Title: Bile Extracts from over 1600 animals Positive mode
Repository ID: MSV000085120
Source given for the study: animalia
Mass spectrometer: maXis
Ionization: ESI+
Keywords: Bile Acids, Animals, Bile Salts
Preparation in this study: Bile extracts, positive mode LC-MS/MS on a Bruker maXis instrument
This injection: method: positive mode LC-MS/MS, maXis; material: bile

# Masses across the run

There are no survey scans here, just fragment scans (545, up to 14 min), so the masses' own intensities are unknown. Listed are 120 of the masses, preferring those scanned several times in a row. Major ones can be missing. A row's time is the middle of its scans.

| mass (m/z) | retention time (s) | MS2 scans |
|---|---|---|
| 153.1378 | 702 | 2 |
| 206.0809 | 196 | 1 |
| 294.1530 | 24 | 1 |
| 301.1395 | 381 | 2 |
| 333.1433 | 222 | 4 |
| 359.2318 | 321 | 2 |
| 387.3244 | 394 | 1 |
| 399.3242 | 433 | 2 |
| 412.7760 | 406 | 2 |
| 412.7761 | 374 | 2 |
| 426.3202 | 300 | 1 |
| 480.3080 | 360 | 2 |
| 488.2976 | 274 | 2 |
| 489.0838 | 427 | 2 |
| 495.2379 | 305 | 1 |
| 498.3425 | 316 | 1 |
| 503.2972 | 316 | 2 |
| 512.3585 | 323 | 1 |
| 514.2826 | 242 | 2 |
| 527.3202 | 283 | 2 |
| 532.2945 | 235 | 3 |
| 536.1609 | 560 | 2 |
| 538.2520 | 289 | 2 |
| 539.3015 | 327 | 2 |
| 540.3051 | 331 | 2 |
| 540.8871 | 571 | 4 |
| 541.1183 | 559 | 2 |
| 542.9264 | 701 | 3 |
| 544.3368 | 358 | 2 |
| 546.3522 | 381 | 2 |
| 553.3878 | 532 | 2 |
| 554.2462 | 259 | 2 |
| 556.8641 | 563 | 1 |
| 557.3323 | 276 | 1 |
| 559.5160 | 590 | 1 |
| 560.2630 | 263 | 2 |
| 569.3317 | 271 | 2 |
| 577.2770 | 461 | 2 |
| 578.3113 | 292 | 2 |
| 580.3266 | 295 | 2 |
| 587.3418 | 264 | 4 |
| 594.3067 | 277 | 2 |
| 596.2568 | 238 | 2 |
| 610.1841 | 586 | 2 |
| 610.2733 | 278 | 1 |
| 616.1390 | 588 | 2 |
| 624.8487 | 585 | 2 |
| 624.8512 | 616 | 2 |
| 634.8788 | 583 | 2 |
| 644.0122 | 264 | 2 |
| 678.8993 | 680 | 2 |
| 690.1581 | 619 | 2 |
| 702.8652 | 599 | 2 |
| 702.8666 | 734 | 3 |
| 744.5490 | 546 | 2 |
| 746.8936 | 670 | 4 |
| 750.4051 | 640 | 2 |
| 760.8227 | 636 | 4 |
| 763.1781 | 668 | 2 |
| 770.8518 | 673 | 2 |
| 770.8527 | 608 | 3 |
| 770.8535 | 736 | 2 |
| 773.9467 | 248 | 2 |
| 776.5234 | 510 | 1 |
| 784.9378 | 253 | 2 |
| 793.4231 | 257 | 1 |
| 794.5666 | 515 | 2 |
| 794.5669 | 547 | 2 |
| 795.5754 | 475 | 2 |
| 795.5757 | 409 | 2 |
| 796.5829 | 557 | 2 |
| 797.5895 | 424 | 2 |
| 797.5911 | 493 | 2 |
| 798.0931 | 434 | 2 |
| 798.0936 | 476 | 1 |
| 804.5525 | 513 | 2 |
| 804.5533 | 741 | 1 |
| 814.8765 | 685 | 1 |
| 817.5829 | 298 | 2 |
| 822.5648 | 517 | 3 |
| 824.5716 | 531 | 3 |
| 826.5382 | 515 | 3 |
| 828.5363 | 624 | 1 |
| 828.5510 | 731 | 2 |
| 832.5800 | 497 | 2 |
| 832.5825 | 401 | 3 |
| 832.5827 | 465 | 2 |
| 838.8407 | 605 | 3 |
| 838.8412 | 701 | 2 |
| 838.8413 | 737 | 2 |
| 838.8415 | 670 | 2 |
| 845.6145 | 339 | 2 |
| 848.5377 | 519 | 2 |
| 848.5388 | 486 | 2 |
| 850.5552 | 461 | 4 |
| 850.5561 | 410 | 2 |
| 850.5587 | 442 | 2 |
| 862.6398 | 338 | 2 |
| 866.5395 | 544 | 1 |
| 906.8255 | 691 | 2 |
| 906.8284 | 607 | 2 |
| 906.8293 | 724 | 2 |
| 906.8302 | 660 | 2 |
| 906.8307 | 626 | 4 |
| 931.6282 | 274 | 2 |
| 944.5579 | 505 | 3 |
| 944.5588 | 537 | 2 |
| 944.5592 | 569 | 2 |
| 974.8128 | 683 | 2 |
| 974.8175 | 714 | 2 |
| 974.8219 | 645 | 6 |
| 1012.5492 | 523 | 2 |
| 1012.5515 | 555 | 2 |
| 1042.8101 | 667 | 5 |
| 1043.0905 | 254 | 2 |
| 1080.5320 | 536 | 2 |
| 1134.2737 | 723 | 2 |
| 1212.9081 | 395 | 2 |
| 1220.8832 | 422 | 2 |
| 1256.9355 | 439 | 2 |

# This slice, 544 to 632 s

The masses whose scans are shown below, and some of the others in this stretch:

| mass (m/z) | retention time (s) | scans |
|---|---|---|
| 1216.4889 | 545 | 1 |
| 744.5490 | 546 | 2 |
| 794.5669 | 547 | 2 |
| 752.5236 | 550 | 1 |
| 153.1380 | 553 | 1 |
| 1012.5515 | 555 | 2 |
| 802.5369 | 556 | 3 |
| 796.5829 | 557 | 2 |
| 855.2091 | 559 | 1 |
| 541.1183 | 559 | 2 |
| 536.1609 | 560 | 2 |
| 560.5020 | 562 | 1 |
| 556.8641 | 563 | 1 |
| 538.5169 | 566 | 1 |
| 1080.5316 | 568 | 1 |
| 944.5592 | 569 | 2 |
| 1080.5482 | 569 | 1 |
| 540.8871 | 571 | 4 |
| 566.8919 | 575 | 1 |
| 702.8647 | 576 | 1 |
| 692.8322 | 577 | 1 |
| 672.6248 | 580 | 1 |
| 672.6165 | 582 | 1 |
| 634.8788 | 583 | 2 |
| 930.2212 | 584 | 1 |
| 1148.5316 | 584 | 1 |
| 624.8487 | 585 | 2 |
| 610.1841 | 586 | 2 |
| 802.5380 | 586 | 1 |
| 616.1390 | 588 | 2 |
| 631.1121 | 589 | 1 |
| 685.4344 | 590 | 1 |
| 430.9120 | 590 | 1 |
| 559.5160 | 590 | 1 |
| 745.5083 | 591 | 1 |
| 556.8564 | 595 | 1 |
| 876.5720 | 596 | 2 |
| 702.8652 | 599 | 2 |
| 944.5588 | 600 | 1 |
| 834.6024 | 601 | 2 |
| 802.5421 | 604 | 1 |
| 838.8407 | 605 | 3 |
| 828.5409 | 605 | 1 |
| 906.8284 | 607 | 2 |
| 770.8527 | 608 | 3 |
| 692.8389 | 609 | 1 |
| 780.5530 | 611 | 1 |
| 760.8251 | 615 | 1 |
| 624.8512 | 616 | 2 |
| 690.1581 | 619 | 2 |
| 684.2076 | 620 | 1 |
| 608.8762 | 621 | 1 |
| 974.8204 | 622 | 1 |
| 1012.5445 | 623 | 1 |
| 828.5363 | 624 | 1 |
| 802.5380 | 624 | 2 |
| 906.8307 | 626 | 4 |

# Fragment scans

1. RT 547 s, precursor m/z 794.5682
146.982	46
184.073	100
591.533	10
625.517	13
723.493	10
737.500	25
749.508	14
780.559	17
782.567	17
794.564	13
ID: Ion C45H81NO8P+, likely [M+H]+ of C45H80NO8P; structure open. (p = 0.76). Likely class: Glycerophospholipids.
Fragment ions: m/z 591.533 C38H71O4+; m/z 723.493 C41H72O8P+ loss of C4H9N; m/z 749.508 C43H74O8P+ loss of C2H7N; m/z 780.559 C44H79NO8P+ loss of CH2; m/z 794.564 precursor

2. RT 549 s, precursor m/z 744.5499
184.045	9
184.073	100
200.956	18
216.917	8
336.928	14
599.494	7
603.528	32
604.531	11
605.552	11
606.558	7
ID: Composition C41H79NO8P+; not identified further. (p = 0.94). Likely class: Glycerophospholipids.
Fragment ions: m/z 605.552 C39H73O4+

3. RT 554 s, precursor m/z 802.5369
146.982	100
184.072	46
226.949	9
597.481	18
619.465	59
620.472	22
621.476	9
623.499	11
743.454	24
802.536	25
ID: Best ion formula, uncertain: C46H77NO8P+. (p = 0.73)

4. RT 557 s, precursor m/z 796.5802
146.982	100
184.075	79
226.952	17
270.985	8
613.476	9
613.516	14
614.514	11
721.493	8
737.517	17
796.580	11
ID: Best ion formula, uncertain: C45H83NO8P+. (p = 0.79). Likely class: Glycerophospholipids.
Fragment ions: m/z 614.514 C39H68NO4+; m/z 737.517 C42H74O8P+ loss of C3H9N; m/z 796.580 precursor

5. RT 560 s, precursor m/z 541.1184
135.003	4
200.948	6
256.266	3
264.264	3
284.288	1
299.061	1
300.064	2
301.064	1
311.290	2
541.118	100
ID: Reads as siloxane background ion. A better scan would help confirm this. (p = 0.93)

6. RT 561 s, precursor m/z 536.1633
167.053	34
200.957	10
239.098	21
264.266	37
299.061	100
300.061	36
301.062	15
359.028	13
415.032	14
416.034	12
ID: Reads as siloxane background ion. A better scan would help confirm this. (p = 0.93)

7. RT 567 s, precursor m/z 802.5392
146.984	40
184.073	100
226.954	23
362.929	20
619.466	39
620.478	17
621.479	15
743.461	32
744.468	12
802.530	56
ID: Likely the lipid PC 38:8 (C46H76NO8P, [M+H]+). (p = 0.76).
Fragment ions: m/z 146.984 C4H4O4P+; m/z 743.461 C43H68O8P+ loss of C3H9N; m/z 802.530 precursor

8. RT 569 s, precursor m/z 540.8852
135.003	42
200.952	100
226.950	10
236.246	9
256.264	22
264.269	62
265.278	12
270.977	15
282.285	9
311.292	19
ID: Reads as inorganic or metal-containing ion. A better scan would help confirm this. (p = 0.77)

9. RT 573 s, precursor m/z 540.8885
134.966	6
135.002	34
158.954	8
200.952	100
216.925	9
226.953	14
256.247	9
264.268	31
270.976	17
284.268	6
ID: Reads as inorganic or metal-containing ion. (p = 0.80)

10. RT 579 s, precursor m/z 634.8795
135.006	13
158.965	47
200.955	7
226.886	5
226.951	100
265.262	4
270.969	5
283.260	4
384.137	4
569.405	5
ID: Reads as salt cluster ion. (p = 0.80)

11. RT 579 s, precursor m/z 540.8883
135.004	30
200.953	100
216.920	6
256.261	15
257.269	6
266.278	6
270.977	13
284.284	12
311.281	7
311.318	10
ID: Reads as inorganic or metal-containing ion. (p = 0.80)

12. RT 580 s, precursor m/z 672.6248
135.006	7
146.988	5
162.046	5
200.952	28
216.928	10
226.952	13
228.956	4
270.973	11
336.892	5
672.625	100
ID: Reads as inorganic or metal-containing ion. (p = 0.80)

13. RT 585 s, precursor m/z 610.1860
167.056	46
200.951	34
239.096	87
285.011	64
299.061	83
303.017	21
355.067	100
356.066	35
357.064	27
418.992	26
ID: Reads as siloxane background ion. (p = 0.95)

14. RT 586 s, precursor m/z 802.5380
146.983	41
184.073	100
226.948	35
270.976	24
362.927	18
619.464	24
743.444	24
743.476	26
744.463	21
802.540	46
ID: Ion C46H77NO8P+, likely [M+H-H2O]+ of C46H78NO9P; structure open. (p = 0.76).
Fragment ions: m/z 146.983 C4H4O4P+; m/z 744.463 C42H67NO8P+ loss of C4H10; m/z 802.540 precursor

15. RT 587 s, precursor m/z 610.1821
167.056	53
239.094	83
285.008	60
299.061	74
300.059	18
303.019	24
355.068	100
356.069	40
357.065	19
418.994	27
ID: Reads as siloxane background ion. (p = 0.95)

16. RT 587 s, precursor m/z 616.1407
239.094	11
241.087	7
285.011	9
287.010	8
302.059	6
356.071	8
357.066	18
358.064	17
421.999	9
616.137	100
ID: Candidate ion formulas, none certain: C27H31KNO13+, score 0.11.

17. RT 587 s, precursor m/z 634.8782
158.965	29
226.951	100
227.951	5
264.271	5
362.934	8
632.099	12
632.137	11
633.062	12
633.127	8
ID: Reads as salt cluster ion. A better scan would help confirm this. (p = 0.77)

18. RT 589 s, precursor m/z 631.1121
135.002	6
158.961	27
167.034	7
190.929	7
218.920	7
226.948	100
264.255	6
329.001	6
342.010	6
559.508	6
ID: Reads as inorganic or metal-containing ion. (p = 0.80)

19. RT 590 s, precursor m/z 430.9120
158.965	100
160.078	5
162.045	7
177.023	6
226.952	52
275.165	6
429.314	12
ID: Reads as salt cluster ion. (p = 0.80)

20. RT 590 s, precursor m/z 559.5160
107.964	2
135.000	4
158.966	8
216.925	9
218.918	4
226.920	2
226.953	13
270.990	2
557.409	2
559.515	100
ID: Reads as inorganic or metal-containing ion. (p = 0.80)

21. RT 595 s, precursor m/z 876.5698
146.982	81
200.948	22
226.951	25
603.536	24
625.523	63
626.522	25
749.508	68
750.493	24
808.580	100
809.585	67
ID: Best ion formula, uncertain: C47H84NNaO10P+. This ion alone may not settle the call. (p = 0.51).
Fragment ions: m/z 146.982 C2H5NaO4P+

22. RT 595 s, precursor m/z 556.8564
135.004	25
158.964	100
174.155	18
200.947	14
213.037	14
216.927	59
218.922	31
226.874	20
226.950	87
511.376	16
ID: Reads as inorganic or metal-containing ion. (p = 0.80)

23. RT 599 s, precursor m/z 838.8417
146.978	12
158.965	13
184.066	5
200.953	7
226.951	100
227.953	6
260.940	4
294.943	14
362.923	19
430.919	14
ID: Reads as salt cluster ion. (p = 0.89)

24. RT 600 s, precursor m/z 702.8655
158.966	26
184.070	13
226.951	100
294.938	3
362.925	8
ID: Reads as salt cluster ion. (p = 0.64)

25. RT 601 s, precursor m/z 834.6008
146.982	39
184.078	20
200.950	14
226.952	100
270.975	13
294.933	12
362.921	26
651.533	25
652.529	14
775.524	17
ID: Composition C48H85NO8P+; not identified further. A better scan would help confirm this. Much of the strong signal is not assigned to this ion.

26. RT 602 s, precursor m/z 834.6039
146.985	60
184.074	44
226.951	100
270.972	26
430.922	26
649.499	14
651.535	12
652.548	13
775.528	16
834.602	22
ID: Composition C48H85NO8P+; not identified further. A better scan would help confirm this.

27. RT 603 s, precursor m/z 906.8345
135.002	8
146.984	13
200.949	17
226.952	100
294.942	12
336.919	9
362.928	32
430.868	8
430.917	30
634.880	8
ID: Likely salt cluster ion: C13H13O26Na14+. A better scan would help confirm this. (p = 0.78)

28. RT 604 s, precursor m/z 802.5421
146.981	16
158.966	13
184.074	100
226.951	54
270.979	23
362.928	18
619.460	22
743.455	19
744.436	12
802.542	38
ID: Best ion formula, uncertain: C46H77NO8P+.

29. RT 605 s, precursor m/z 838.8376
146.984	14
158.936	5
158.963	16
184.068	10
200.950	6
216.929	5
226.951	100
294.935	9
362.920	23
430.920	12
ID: Reads as salt cluster ion. (p = 0.89)

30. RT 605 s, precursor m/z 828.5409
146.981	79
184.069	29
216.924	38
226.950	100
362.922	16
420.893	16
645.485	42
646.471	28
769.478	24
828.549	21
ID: Best ion formula, uncertain: C46H80NNaO8P+. A better scan would help confirm this. (p = 0.79).
Fragment ions: m/z 146.981 C2H5NaO4P+; m/z 769.478 C43H71NaO8P+ loss of C3H9N; m/z 828.549 precursor

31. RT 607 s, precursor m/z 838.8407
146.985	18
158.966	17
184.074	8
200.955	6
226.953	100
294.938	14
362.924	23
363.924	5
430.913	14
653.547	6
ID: Reads as salt cluster ion. (p = 0.89)

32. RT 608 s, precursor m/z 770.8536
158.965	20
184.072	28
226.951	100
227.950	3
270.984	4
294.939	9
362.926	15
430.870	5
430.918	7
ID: Reads as salt cluster ion. (p = 0.90)

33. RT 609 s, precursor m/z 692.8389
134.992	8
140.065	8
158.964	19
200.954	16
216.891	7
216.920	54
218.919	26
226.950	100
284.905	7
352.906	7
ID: Reads as inorganic or metal-containing ion. (p = 0.80)

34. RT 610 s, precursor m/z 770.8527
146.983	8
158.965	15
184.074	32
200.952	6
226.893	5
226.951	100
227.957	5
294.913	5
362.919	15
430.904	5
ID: Reads as salt cluster ion. A better scan would help confirm this. (p = 0.88)

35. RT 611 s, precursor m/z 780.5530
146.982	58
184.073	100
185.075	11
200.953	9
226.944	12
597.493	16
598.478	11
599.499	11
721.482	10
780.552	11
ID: Best ion formula, uncertain: C42H80NNaO8P+. (p = 0.62). Likely class: Glycerophospholipids.
Fragment ions: m/z 146.982 C2H5NaO4P+; m/z 721.482 C39H71NaO8P+ loss of C3H9N; m/z 780.552 precursor

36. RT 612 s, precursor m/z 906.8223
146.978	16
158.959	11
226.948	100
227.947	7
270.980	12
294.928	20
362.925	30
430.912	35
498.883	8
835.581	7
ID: Reads as salt cluster ion. A better scan would help confirm this. (p = 0.88)

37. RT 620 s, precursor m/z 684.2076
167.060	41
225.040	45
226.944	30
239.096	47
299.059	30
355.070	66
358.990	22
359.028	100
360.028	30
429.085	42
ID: Reads as siloxane background ion. (p = 0.95)

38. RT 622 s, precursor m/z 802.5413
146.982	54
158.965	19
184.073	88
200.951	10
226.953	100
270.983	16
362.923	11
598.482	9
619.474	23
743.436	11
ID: Best ion formula, uncertain: C46H77NO8P+. Much of the strong signal is not assigned to this ion.

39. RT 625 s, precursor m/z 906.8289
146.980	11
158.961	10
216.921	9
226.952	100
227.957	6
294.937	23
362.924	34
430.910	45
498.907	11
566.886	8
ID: Reads as salt cluster ion. (p = 0.90)

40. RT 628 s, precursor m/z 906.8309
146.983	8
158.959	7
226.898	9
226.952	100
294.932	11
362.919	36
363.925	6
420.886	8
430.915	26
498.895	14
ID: Reads as salt cluster ion. A better scan would help confirm this. (p = 0.88)

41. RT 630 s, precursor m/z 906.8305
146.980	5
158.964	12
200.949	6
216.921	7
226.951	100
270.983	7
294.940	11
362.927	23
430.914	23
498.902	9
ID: Reads as salt cluster ion. (p = 0.90)

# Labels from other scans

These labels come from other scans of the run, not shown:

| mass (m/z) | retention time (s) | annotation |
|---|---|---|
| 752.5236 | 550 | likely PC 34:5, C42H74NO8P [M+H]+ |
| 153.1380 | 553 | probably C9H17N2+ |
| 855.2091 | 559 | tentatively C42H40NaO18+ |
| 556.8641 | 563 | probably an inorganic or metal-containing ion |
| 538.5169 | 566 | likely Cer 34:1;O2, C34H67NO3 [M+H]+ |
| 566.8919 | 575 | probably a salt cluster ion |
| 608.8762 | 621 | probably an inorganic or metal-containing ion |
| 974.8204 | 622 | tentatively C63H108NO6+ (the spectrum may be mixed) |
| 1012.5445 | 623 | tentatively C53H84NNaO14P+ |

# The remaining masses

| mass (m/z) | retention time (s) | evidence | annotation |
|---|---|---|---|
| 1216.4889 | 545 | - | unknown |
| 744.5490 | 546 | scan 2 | C41H79NO8P+ |
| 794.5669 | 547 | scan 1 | probably C45H80NO8P [M+H]+ |
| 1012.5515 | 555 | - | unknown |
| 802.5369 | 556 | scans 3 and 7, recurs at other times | likely PC 38:8, C46H76NO8P [M+H]+ (perhaps background, or a peak's tail) |
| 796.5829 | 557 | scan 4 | tentatively C45H83NO8P+ |
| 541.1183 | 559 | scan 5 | probably a siloxane background ion |
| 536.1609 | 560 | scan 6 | probably a siloxane background ion |
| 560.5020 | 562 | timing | probably [M+Na]+ of the molecule that gives 538.5169 (likely Cer 34:1;O2) |
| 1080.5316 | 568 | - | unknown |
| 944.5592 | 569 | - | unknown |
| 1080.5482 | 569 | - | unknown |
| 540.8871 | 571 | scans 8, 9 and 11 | probably an inorganic or metal-containing ion |
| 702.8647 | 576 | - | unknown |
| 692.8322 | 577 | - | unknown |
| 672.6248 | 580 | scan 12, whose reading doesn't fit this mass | unknown |
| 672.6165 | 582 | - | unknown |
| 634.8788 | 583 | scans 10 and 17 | probably a salt cluster ion |
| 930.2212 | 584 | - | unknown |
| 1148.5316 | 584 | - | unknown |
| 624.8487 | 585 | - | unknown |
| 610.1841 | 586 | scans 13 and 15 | probably a siloxane background ion |
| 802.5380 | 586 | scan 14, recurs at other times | probably C46H78NO9P [M+H-H2O]+ (perhaps background, or a peak's tail) |
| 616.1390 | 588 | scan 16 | unknown |
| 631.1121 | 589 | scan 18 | probably an inorganic or metal-containing ion |
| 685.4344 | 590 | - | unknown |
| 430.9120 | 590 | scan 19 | probably a salt cluster ion |
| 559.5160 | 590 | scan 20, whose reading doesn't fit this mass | unknown |
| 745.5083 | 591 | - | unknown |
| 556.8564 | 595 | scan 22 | probably an inorganic or metal-containing ion |
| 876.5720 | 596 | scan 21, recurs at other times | tentatively C47H84NNaO10P+ (perhaps background, or a peak's tail) |
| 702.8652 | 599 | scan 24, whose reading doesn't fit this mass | unknown |
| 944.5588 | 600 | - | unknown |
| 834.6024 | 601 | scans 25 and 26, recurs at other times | probably C48H85NO8P+ (the spectrum may be mixed) (perhaps background, or a peak's tail) |
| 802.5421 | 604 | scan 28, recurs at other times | tentatively C46H77NO8P+ (perhaps background, or a peak's tail) |
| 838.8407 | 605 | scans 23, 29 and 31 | probably a salt cluster ion |
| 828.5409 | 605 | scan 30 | tentatively C46H80NNaO8P+ |
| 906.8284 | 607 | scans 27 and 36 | probably a salt cluster ion |
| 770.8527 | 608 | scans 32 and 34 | probably a salt cluster ion |
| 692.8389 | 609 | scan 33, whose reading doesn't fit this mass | unknown |
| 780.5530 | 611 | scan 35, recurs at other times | tentatively C42H80NNaO8P+ (perhaps background, or a peak's tail) |
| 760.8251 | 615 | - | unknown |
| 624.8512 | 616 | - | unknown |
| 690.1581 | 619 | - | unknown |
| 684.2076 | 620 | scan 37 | probably a siloxane background ion |
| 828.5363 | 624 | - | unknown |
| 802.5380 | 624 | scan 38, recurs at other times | tentatively C46H77NO8P+ (the spectrum may be mixed) (perhaps background, or a peak's tail) |
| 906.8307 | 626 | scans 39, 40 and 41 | probably a salt cluster ion |

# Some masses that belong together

- At 566 s, 2 masses probably come from one molecule, likely Cer 34:1;O2 (C34H67NO3): 538.5169 [M+H]+ and 560.5020 [M+Na]+.